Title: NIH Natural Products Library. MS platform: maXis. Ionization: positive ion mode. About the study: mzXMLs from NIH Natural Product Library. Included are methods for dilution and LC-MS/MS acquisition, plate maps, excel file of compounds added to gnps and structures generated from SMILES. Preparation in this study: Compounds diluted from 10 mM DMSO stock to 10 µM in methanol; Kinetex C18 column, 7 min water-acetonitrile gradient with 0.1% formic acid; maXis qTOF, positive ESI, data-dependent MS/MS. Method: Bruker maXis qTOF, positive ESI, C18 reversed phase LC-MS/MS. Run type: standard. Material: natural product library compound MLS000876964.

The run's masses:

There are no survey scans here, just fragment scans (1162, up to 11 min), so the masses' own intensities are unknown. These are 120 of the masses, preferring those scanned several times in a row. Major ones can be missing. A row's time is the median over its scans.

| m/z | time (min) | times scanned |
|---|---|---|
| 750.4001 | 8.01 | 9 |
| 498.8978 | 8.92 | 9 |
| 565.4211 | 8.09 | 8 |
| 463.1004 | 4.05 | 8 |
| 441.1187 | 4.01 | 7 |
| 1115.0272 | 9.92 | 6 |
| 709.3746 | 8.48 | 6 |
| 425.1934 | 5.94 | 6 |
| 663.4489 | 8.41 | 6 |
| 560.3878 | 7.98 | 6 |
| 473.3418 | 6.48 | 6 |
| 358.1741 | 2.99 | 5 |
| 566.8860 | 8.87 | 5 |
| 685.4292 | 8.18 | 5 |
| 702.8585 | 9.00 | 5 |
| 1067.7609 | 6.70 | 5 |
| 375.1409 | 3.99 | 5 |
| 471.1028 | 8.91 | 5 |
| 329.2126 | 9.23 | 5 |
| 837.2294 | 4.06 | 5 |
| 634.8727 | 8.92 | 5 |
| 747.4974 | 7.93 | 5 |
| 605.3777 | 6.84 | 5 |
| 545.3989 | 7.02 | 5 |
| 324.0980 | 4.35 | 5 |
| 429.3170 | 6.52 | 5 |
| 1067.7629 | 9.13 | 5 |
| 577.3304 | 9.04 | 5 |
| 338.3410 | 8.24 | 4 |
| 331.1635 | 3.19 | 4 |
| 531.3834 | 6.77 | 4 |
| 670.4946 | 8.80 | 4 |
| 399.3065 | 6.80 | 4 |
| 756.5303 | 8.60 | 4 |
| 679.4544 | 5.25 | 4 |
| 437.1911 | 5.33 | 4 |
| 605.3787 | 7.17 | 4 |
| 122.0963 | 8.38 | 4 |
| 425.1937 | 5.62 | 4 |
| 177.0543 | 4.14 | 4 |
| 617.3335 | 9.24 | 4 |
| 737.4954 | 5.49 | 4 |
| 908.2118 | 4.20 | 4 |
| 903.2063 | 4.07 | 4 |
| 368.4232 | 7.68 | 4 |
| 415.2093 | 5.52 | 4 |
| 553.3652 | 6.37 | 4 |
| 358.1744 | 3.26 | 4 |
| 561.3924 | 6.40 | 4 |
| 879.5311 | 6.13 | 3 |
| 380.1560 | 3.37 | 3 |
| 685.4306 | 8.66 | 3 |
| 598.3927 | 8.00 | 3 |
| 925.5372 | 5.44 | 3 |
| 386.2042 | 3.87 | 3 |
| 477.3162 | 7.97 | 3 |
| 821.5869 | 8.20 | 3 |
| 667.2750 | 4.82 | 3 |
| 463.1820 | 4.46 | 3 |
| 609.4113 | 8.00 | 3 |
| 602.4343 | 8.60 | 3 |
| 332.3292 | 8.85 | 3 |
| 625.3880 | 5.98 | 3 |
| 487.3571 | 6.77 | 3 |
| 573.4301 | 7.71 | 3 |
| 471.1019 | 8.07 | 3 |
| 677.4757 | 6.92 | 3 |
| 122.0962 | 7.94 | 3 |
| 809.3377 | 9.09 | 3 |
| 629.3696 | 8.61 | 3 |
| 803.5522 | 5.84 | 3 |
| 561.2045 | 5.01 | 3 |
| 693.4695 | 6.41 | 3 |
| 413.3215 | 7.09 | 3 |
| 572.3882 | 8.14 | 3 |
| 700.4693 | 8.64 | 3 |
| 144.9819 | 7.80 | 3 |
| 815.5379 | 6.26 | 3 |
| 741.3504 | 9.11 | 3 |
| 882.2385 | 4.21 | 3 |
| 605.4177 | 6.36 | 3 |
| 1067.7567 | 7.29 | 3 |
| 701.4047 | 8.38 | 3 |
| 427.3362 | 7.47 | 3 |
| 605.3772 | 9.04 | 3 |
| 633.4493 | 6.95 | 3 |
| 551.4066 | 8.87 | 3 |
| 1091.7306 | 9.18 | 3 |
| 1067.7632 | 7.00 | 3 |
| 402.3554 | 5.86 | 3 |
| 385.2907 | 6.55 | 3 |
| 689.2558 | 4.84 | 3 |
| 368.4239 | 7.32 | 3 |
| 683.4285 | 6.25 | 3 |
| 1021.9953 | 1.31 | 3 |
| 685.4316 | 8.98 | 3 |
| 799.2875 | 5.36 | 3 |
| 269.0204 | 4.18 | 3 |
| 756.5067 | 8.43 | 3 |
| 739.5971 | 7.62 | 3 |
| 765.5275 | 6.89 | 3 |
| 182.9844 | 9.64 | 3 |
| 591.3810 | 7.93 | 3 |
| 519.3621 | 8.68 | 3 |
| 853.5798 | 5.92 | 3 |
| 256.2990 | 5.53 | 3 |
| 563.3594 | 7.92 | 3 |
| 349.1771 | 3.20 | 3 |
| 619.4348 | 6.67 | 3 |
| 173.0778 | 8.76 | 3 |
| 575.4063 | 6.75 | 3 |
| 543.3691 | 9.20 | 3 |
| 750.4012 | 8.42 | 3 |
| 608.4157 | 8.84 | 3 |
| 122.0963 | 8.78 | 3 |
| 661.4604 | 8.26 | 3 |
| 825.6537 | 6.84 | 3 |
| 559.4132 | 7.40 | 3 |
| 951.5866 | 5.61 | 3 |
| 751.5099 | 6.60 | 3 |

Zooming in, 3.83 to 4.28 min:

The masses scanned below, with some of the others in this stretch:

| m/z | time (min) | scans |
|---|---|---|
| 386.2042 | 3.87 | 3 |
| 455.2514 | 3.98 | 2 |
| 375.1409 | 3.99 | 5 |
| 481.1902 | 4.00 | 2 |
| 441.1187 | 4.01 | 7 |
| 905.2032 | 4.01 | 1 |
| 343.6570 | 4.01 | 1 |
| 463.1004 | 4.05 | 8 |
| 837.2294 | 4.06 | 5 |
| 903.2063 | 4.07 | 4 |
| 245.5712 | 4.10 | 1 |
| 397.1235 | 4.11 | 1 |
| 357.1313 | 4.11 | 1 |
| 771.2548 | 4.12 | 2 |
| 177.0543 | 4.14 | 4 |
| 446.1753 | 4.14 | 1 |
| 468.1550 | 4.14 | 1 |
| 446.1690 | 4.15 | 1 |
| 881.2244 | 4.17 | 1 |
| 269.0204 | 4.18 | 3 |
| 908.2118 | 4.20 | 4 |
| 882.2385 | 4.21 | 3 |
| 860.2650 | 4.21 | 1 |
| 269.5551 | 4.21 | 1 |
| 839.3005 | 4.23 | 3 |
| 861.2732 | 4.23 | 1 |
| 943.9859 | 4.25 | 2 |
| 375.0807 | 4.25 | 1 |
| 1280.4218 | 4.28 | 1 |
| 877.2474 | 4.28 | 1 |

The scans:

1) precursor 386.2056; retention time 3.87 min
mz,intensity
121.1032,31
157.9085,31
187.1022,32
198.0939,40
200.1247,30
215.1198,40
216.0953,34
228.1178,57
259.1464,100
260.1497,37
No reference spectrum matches. No confident formula. Small ions: 121.1032 C9H13+.

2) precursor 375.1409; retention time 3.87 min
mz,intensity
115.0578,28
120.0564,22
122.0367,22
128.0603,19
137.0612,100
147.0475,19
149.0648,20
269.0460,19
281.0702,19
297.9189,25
Tentative composition C20H23O7+. This scan alone may not settle the call. Some main peaks are unassigned, so the spectrum may be mixed.

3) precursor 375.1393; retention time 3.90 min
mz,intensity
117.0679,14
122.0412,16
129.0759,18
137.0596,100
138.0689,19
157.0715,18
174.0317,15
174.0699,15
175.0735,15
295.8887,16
Tentative composition C20H23O7+. This scan alone may not settle the call. Some main peaks are unassigned, so the spectrum may be mixed.

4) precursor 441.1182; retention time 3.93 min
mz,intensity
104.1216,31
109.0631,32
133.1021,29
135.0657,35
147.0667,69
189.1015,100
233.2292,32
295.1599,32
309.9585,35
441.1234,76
[M+H]+ of C23H21ClN2O5, probably Cc1cc(=O)oc2cc(OCC(=O)N3CC4CC(C3)c3cccc(=O)n3C4)c(Cl)cc12. (p = 0.80). Class: Lupin alkaloids.
Possible structures for C23H21ClN2O5 [M+H]+ (probability): Cc1cc(=O)oc2cc(OCC(=O)N3CC4CC(C3)c3cccc(=O)n3C4)c(Cl)cc12 (80%); something else (20%)
Peaks: 441.1234 C23H22ClN2O5+ (precursor); 189.1015 C11H13N2O+; 147.0667 C6H11O4+; 135.0657 C5H11O4+; 133.1021 C10H13+

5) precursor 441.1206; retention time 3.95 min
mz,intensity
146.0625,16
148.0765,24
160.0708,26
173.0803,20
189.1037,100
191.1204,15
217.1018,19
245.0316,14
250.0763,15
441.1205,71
Tentative composition C23H22ClN2O5+. (p = 0.85).
Peaks: 441.1205 C23H22ClN2O5+ (precursor); 245.0316 C9H10ClN2O4+; 173.0803 C8H13O4+; 148.0765 C9H10NO+

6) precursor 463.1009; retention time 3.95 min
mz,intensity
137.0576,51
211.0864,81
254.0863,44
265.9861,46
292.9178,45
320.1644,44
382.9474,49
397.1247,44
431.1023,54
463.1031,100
Comes out with scan 4, and the two masses fit one molecule, C23H21ClN2O5, as [M+H]+ there and [M+Na]+ here. That would make the ion C23H21ClN2NaO5+.

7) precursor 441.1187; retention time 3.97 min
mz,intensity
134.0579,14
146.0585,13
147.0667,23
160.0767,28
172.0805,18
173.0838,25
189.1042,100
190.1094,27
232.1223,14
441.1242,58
[M+H]+ of C23H21ClN2O5; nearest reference Cc1cc(=O)oc2cc(OCC(=O)N3CC4CC(C3)c3cccc(=O)n3C4)c(Cl)cc12, or a close isomer.
Peaks: 441.1242 C23H22ClN2O5+ (precursor); 173.0838 C8H14ClN2+; 160.0767 C10H10NO+; 147.0667 C6H11O4+

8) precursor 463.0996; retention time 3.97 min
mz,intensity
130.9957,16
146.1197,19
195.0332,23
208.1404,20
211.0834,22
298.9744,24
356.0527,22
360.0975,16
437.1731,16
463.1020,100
Comes out with scan 4, and the two masses fit one molecule, C23H21ClN2O5, as [M+H]+ there and [M+Na]+ here. [M+Na]+ of C23H21ClN2O5, probably Cc1cc(=O)oc2cc(OCC(=O)N3CC4CC(C3)c3cccc(=O)n3C4)c(Cl)cc12. Another ion of the same compound would help confirm this. (p = 0.86).
Peaks: 463.1020 C23H21ClN2NaO5+ (precursor); 356.0527 C19H11NNaO5+; 195.0332 C9H8ClN2O+; 130.9957 C2H4NaO5+

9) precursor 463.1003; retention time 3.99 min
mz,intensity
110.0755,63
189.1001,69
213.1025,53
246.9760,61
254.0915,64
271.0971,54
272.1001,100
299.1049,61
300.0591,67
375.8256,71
Elutes with scan 4, and the two masses fit one molecule, C23H21ClN2O5, as [M+H]+ there and [M+Na]+ here. [M+Na]+ of C23H21ClN2O5, probably Cc1cc(=O)oc2cc(OCC(=O)N3CC4CC(C3)c3cccc(=O)n3C4)c(Cl)cc12. (p = 0.87). Class: Lupin alkaloids. Another ion of the same compound would help confirm this.
Peaks: 246.9760 C10H5ClNaO4+; 189.1001 C9H14N2NaO+

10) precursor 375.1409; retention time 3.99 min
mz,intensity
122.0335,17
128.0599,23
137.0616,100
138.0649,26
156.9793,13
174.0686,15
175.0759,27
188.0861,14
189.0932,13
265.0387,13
[M+H]+ of C20H22O7; best candidate, uncertain: Nortrachelogenin, COc1cc(CC2COC(=O)C2(O)Cc2ccc(O)c(OC)c2)ccc1O. (p = 0.58).
Possible structures for C20H22O7 [M+H]+ (probability): Nortrachelogenin, COc1cc(CC2COC(=O)C2(O)Cc2ccc(O)c(OC)c2)ccc1O (58%); Hydroxymatairesinol, COc1cc(CC2C(=O)OCC2C(O)c2ccc(O)c(OC)c2)ccc1O (3%); something else (39%)
Peaks: 189.0932 C12H13O2+; 175.0759 C11H11O2+; 137.0616 C8H9O2+

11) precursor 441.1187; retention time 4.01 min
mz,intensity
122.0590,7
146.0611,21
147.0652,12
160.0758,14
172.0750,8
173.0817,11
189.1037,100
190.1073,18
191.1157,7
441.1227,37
Level 3: C23H21ClN2O5 | [M+H]+ | C(=O)(COc1cc2oc(=O)cc(C)c2cc1Cl)N1CC2CC(C1)c1cccc(=O)n1C2 or isomer.
Peaks: 441.1227 C23H22ClN2O5+ (precursor); 173.0817 C8H13O4+; 172.0750 C11H10NO+; 160.0758 C10H10NO+; 147.0652 C6H11O4+; 146.0611 C9H8NO+; 122.0590 C7H8NO+

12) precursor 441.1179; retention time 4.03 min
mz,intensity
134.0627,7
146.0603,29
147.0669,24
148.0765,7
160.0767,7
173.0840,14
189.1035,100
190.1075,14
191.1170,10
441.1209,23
C23H21ClN2O5, [M+H]+, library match (level 2). SMILES Cc1cc(=O)oc2cc(OCC(=O)N3CC4CC(C3)c3cccc(=O)n3C4)c(Cl)cc12.
Peaks: 441.1209 C23H22ClN2O5+ (precursor); 191.1170 C11H15N2O+; 173.0840 C8H14ClN2+; 160.0767 C10H10NO+; 148.0765 C9H10NO+; 146.0603 C9H8NO+

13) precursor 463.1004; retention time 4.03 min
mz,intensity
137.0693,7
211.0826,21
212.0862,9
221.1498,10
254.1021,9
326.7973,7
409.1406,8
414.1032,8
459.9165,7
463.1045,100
Comes out with scan 4, and the two masses fit one molecule, C23H21ClN2O5, as [M+H]+ there and [M+Na]+ here. The ion is then C23H21ClN2NaO5+.

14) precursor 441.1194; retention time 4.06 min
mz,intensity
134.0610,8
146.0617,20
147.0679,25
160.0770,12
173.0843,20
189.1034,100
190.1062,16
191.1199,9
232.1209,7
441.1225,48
C23H21ClN2O5, [M+H]+, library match (level 2). SMILES Cc1cc(=O)oc2cc(OCC(=O)N3CC4CC(C3)c3cccc(=O)n3C4)c(Cl)cc12.
Peaks: 441.1225 C23H22ClN2O5+ (precursor); 173.0843 C8H14ClN2+; 160.0770 C10H10NO+; 147.0679 C6H12ClN2+; 146.0617 C9H8NO+; 134.0610 C8H8NO+

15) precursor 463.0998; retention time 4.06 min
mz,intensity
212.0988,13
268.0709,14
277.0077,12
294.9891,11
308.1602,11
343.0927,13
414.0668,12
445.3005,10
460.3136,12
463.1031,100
Comes out with scan 4, and the two masses fit one molecule, C23H21ClN2O5, as [M+H]+ there and [M+Na]+ here. The ion is then C23H21ClN2NaO5+.

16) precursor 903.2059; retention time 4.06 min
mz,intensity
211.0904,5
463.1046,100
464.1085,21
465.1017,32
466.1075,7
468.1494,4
Elutes with scan 4, and together they fit one molecule, C23H21ClN2O5, as [M+H]+ there and [2M+Na]+ here. Tentatively Cc1cc(=O)oc2cc(OCC(=O)N3CC4CC(C3)c3cccc(=O)n3C4)c(Cl)cc12 or a related isomer (C23H21ClN2O5, [2M+Na]+). (p = 0.70). Class: Lupin alkaloids. Another ion of the same compound would help confirm this.
Peaks: 211.0904 C12H16ClO+

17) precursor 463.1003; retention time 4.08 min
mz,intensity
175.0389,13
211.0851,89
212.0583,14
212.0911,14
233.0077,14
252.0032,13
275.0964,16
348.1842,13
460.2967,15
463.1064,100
Elutes with scan 4, and together they fit one molecule, C23H21ClN2O5, as [M+H]+ there and [M+Na]+ here. So this ion is probably C23H21ClN2NaO5+.

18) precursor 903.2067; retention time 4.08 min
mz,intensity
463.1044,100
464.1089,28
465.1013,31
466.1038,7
Appears at about the same time as scan 4, and the two masses fit one molecule, C23H21ClN2O5, as [M+H]+ there and [2M+Na]+ here. Tentatively Cc1cc(=O)oc2cc(OCC(=O)N3CC4CC(C3)c3cccc(=O)n3C4)c(Cl)cc12 or a related isomer (C23H21ClN2O5, [2M+Na]+). Another ion of the same compound would help confirm this. (p = 0.66)

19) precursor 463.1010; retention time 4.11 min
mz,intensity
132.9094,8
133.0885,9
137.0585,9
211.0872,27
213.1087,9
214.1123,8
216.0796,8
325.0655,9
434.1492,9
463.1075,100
Comes out with scan 4, and the two masses fit one molecule, C23H21ClN2O5, as [M+H]+ there and [M+Na]+ here. Likely Cc1cc(=O)oc2cc(OCC(=O)N3CC4CC(C3)c3cccc(=O)n3C4)c(Cl)cc12 or a close isomer (C23H21ClN2O5, [M+Na]+). Another ion of the same compound would help confirm this. (p = 0.74)

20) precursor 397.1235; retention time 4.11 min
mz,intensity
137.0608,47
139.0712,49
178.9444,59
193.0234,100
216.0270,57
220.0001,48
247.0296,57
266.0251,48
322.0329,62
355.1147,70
Tentative composition C20H22NaO7+. Another ion of the same compound would help confirm this. Some main peaks are unassigned, so the spectrum may be mixed.

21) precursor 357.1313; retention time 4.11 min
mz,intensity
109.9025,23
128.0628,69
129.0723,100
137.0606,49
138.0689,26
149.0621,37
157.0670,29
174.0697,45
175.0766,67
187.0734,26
Tentative composition C20H21O6+. Another ion of the same compound would help confirm this. Some main peaks are unassigned, so the spectrum may be mixed.

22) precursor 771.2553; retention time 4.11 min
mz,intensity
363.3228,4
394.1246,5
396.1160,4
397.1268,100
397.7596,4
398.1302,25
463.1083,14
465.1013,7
Ion C40H44NaO14+, likely [2M+Na]+ of C20H22O7; structure open. Another ion of the same compound would help confirm this. (p = 0.80)

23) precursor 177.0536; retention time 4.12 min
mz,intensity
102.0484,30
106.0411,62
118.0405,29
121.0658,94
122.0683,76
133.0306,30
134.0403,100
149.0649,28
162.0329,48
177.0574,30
Composition C10H9O3+; not identified further. (p = 1.00).
Peaks: 133.0306 C8H5O2+; 121.0658 C8H9O+

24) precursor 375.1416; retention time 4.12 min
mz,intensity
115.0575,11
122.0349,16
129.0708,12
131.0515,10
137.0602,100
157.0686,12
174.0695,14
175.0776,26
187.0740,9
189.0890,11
[M+H]+ of Nortrachelogenin (C20H22O7); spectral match. C1(=O)OCC(Cc2ccc(O)c(OC)c2)C1(O)Cc1ccc(O)c(OC)c1.
Peaks: 187.0740 C12H11O2+; 175.0776 C11H11O2+; 137.0602 C8H9O2+; 129.0708 C10H9+

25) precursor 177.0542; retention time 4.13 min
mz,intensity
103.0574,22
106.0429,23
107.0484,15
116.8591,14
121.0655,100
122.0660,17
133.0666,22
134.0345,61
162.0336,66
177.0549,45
Ion C10H9O3+, likely [M+H]+ of C10H8O3; structure open. Some main peaks are unassigned, so the spectrum may be mixed.

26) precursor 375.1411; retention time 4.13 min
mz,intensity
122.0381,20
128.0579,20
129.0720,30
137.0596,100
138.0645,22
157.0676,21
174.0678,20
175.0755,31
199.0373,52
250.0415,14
Ion C20H23O7+, likely [M+H]+ of C20H22O7; structure open. (p = 0.71).
Possible structures for C20H22O7 [M+H]+ (probability): Nortrachelogenin, COc1cc(CC2COC(=O)C2(O)Cc2ccc(O)c(OC)c2)ccc1O (7%); Hydroxymatairesinol, COc1cc(CC2C(=O)OCC2C(O)c2ccc(O)c(OC)c2)ccc1O (4%); something else (89%)
Peaks: 199.0373 C12H7O3+; 175.0755 C11H11O2+; 137.0596 C8H9O2+; 129.0720 C10H9+

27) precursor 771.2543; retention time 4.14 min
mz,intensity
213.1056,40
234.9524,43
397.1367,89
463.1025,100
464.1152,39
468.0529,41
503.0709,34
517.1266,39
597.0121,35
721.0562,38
Composition C40H44NaO14+; not identified further. Another ion of the same compound would help confirm this.

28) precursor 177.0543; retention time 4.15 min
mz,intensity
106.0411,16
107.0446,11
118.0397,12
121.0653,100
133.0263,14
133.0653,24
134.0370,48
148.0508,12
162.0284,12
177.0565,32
Ion C10H9O3+, likely [M+H]+ of C10H8O3; structure open. This scan alone may not settle the call. (p = 0.88).
Possible structures for C10H8O3 [M+H]+ (probability): herniarin, COc1ccc2ccc(=O)oc2c1 (12%); 5-methoxycyclohepta[c]furan-6-one, COc1cc2cocc2ccc1=O (7%); 6-methoxycoumarin, COc1ccc2oc(=O)ccc2c1 (7%); something else (74%)
Peaks: 177.0565 C10H9O3+ (precursor); 133.0653 C9H9O+; 121.0653 C8H9O+

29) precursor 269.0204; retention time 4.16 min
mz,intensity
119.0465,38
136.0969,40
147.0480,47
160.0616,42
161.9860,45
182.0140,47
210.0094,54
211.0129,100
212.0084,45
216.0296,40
Tentative composition C12H10ClO5+. Some main peaks are unassigned, so the spectrum may be mixed.

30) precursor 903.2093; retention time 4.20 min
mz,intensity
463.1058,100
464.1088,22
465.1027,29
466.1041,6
This mass peaks at the same time as that of scan 4, and the two masses fit one molecule, C23H21ClN2O5, as [M+H]+ there and [2M+Na]+ here. Tentatively Cc1cc(=O)oc2cc(OCC(=O)N3CC4CC(C3)c3cccc(=O)n3C4)c(Cl)cc12 or a related isomer (C23H21ClN2O5, [2M+Na]+). Another ion of the same compound would help confirm this. (p = 0.66)

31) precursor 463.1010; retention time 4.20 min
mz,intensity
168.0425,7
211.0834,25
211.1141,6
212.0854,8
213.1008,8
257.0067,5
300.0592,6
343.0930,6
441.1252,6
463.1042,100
This mass peaks at the same time as that of scan 4, and together they fit one molecule, C23H21ClN2O5, as [M+H]+ there and [M+Na]+ here. Likely Cc1cc(=O)oc2cc(OCC(=O)N3CC4CC(C3)c3cccc(=O)n3C4)c(Cl)cc12 or a close isomer (C23H21ClN2O5, [M+Na]+). Another ion of the same compound would help confirm this. (p = 0.76).
Peaks: 463.1042 C23H21ClN2NaO5+ (precursor); 343.0930 C20H16NaO4+; 211.1141 C15H15O+

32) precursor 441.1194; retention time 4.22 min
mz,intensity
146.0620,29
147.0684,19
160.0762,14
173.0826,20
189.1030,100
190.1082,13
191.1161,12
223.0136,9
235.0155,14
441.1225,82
C23H21ClN2O5, [M+H]+, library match (level 2). SMILES Cc1cc(=O)oc2cc(OCC(=O)N3CC4CC(C3)c3cccc(=O)n3C4)c(Cl)cc12.
Peaks: 441.1225 C23H22ClN2O5+ (precursor); 160.0762 C10H10NO+; 147.0684 C6H12ClN2+; 146.0620 C9H8NO+

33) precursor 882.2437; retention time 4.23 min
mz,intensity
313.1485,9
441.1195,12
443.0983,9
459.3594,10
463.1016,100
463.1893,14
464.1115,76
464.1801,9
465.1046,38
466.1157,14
Tentative composition C42H44NO20+. (p = 0.59).
Peaks: 464.1801 C19H30NO12+; 463.1893 C31H27O4+; 443.0983 C22H19O10+; 441.1195 C23H21O9+; 313.1485 C12H25O9+

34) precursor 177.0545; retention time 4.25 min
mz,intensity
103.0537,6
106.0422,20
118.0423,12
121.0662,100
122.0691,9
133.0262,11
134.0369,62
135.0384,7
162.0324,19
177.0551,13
Formula C10H8O3, ion [M+H]+. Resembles herniarin (c12cc(OC)ccc1ccc(=O)o2) but not peak for peak; possibly an isomer.
Peaks: 177.0551 C10H9O3+ (precursor); 121.0662 C8H9O+; 103.0537 C8H7+

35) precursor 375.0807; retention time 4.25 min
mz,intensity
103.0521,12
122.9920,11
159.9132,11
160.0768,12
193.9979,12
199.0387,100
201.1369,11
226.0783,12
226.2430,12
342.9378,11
Tentatively herniarin, COc1ccc2ccc(=O)oc2c1 or a related isomer (C10H8O3, [2M+Na]+). (p = 0.63) Class: Coumarins and derivatives. Another ion of the same compound would help confirm this.

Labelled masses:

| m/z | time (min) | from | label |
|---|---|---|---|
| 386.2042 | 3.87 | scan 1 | unlabelled |
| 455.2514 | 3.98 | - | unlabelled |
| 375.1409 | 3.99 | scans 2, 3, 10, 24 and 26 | putatively Nortrachelogenin, C20H22O7 [M+H]+ |
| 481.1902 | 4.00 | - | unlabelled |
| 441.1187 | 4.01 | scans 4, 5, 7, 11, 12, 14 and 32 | likely Cc1cc(=O)oc2cc(OCC(=O)N3CC4CC(C3)c3cccc(=O)n3C4)c(Cl)cc12, C23H21ClN2O5 [M+H]+ |
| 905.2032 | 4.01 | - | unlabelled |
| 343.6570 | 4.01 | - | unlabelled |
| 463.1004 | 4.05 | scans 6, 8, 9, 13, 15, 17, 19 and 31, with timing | probably [M+Na]+ of the molecule that gives 441.1187 (C23H21ClN2O5) |
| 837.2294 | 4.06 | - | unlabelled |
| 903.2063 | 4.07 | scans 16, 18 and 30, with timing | probably [2M+Na]+ of the molecule that gives 441.1187 (C23H21ClN2O5) |
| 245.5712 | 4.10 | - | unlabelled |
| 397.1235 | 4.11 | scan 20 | tentatively C20H22NaO7+ (the spectrum may be mixed) |
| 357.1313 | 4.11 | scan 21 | tentatively C20H21O6+ (the spectrum may be mixed) |
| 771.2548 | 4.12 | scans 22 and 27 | probably C20H22O7 [2M+Na]+ |
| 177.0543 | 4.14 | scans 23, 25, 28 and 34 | tentatively herniarin or an isomer, C10H8O3 [M+H]+ |
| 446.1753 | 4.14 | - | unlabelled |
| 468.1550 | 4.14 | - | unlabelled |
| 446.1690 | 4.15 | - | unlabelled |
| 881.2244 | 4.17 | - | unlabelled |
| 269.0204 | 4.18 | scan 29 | tentatively C12H10ClO5+ (the spectrum may be mixed) |
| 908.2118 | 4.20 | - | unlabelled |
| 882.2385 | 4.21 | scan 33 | tentatively C42H44NO20+ |
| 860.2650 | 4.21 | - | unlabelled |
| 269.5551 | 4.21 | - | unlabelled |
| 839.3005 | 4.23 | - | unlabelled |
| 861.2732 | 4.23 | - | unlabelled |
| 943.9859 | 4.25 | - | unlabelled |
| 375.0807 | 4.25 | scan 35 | tentatively herniarin or an isomer, C10H8O3 [2M+Na]+ |
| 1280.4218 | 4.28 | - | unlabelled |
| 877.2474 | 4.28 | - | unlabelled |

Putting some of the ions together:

- At 4.01 min, 3 masses probably come from one molecule, likely Cc1cc(=O)oc2cc(OCC(=O)N3CC4CC(C3)c3cccc(=O)n3C4)c(Cl)cc12 (C23H21ClN2O5): 441.1187 [M+H]+, 463.1004 [M+Na]+ and 903.2063 [2M+Na]+.